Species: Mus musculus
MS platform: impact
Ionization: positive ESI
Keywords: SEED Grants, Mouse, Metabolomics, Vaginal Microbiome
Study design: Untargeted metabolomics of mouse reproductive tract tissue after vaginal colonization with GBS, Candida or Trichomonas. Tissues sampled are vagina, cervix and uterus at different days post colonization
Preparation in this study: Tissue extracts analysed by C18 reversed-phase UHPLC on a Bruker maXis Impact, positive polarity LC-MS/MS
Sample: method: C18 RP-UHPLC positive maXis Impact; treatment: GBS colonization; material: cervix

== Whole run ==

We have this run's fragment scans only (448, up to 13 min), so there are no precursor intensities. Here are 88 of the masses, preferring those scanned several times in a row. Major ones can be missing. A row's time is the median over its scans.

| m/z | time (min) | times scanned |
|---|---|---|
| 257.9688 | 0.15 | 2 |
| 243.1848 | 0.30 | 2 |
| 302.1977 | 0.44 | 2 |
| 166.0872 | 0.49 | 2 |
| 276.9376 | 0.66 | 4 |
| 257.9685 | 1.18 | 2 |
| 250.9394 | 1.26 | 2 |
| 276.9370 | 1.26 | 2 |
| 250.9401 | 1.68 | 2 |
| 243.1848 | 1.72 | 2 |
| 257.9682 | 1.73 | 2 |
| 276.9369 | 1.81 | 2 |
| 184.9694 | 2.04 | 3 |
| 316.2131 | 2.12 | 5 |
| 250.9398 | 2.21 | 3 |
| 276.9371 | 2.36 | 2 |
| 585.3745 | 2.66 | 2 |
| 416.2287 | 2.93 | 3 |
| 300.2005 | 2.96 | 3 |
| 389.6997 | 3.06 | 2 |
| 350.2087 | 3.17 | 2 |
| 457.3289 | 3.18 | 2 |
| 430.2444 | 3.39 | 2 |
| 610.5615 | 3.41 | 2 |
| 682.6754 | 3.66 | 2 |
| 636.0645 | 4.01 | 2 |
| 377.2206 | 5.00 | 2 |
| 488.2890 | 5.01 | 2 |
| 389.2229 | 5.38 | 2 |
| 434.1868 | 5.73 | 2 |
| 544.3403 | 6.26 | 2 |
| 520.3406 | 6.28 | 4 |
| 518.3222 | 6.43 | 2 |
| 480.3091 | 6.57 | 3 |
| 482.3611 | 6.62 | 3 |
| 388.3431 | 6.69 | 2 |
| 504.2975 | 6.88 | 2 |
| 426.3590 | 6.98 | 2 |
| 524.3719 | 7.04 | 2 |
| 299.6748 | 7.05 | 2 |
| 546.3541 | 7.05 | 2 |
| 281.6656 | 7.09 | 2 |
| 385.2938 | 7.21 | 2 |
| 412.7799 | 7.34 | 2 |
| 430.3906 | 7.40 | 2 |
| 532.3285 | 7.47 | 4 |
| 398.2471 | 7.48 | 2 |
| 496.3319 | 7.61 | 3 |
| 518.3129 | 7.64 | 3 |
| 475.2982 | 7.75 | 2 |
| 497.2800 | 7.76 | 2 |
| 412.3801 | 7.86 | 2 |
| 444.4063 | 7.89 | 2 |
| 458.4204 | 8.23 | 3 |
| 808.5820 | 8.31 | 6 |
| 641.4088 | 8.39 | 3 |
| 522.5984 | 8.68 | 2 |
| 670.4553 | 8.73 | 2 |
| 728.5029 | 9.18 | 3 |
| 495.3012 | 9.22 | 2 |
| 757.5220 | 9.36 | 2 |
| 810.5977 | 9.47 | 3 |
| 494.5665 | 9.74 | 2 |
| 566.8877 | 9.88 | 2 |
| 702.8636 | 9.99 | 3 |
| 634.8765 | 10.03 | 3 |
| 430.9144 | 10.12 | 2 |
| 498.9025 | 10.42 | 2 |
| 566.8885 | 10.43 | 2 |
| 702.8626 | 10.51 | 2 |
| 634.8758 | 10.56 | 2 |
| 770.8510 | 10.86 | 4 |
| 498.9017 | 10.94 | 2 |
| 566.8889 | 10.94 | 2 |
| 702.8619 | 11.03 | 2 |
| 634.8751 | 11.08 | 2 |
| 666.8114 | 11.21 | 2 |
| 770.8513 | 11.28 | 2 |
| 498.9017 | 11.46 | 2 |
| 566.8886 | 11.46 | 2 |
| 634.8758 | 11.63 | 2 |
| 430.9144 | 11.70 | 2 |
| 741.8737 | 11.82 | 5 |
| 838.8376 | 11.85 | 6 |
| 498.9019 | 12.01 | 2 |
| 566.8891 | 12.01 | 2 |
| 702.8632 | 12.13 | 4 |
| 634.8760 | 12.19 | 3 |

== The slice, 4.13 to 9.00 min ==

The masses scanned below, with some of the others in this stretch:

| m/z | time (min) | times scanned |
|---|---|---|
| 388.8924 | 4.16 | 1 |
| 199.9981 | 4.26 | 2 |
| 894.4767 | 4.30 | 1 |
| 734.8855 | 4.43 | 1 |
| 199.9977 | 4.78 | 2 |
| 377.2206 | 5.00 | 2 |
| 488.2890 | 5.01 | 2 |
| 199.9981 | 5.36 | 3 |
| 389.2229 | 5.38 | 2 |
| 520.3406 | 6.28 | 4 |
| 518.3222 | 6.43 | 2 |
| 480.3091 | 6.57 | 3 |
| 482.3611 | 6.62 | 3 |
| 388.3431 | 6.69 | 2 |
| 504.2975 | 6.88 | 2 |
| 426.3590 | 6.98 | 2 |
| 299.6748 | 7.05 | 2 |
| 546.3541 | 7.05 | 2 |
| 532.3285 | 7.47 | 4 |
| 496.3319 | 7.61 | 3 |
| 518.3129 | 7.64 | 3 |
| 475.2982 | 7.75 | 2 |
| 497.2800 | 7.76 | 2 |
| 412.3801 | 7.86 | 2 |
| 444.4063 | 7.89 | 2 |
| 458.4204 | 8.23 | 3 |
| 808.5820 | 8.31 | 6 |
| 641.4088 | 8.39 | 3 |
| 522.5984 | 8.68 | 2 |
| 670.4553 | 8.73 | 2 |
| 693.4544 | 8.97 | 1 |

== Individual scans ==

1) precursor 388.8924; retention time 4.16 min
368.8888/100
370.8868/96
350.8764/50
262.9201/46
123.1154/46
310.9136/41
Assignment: Reads as inorganic or metal-containing ion.

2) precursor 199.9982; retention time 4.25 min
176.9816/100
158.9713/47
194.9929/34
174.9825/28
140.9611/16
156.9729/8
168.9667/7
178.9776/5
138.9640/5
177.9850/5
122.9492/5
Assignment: Reads as inorganic or metal-containing ion.

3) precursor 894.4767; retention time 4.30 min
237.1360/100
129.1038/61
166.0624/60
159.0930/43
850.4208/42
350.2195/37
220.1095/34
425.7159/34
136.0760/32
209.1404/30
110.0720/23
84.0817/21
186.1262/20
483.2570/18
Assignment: Fragments with one fitting formula: 129.1038 C6H13N2O+, 84.0817 C5H10N+. Commonly read as 84.0817 (lysine or pipecolate immonium), though other structures fit. No confident formula. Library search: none.

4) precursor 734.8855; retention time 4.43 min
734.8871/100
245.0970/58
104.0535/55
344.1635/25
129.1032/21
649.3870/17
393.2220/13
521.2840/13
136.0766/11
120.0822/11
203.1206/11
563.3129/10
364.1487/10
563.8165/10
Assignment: Fragments with one fitting formula: 129.1032 C6H13N2O+, 120.0822 C8H10N+. Commonly read as 120.0822 (phenylalanine immonium), though other structures fit. No confident formula. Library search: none.

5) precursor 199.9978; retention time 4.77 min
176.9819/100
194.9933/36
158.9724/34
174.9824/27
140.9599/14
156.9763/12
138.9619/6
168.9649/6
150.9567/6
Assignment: Reads as inorganic or metal-containing ion.

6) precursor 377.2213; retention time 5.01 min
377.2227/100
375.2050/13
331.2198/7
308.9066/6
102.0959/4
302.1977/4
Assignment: Best ion formula, uncertain: C24H29N2O2+. This scan alone may not settle the call.

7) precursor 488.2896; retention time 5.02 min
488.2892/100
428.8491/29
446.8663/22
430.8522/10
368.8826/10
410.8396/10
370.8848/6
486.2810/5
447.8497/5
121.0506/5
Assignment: Best ion formula, uncertain: C28H39N3NaO3+. This scan alone may not settle the call.

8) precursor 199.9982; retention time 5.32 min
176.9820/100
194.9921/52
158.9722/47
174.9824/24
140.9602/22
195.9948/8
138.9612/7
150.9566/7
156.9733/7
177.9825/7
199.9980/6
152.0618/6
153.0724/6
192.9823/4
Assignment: Reads as inorganic or metal-containing ion.

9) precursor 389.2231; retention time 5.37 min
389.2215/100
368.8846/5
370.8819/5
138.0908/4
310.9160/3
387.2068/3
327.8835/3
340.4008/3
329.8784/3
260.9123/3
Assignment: Best ion formula, uncertain: C21H25N8+. This scan alone may not settle the call.

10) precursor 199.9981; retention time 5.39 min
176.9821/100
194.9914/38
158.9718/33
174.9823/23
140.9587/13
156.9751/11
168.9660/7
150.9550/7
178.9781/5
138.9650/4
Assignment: Reads as inorganic or metal-containing ion.

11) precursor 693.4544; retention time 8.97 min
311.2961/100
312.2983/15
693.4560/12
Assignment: Best ion formula, uncertain: C37H66NaO10+.
Peak assignments: 693.4560 C37H66NaO10+ (precursor); 311.2961 C20H39O2+

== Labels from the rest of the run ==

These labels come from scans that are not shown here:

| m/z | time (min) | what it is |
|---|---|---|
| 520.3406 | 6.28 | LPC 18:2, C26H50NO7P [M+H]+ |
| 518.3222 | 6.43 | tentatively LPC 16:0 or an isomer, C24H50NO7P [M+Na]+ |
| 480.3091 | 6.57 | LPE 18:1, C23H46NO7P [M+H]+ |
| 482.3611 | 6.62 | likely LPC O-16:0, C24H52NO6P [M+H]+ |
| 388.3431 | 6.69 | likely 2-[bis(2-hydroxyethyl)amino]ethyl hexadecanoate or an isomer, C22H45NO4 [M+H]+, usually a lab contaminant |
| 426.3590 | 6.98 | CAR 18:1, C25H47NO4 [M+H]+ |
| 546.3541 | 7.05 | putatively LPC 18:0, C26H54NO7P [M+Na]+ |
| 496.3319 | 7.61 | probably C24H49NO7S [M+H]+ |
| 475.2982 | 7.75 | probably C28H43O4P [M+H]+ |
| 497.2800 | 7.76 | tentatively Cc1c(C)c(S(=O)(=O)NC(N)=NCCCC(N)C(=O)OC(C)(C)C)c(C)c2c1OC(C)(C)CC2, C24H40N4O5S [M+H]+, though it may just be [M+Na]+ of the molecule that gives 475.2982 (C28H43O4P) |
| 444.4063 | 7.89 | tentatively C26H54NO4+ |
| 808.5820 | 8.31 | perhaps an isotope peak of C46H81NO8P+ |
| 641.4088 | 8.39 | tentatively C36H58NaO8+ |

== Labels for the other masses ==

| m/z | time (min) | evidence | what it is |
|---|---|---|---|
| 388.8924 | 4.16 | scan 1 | probably an inorganic or metal-containing ion |
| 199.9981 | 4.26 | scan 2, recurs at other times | probably an inorganic or metal-containing ion (perhaps background, or a peak's tail) |
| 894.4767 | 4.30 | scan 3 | unknown |
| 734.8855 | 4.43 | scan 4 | unknown |
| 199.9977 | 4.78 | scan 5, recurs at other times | probably an inorganic or metal-containing ion (perhaps background, or a peak's tail) |
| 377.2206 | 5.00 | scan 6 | tentatively C24H29N2O2+ |
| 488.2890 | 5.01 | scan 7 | tentatively C28H39N3NaO3+ |
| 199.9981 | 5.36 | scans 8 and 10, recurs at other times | probably an inorganic or metal-containing ion (perhaps background, or a peak's tail) |
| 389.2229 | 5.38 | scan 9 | tentatively C21H25N8+ |
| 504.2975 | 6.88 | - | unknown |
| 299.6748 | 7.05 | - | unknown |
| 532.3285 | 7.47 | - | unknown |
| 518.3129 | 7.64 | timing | probably [M+Na]+ of the molecule that gives 496.3319 (C24H49NO7S) |
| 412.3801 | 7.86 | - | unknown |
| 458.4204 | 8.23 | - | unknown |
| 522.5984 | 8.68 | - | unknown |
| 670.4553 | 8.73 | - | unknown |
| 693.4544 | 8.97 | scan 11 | tentatively C37H66NaO10+ |

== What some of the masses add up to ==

- At 7.61 min, 2 masses probably come from one molecule, C24H49NO7S: 496.3319 [M+H]+ and 518.3129 [M+Na]+.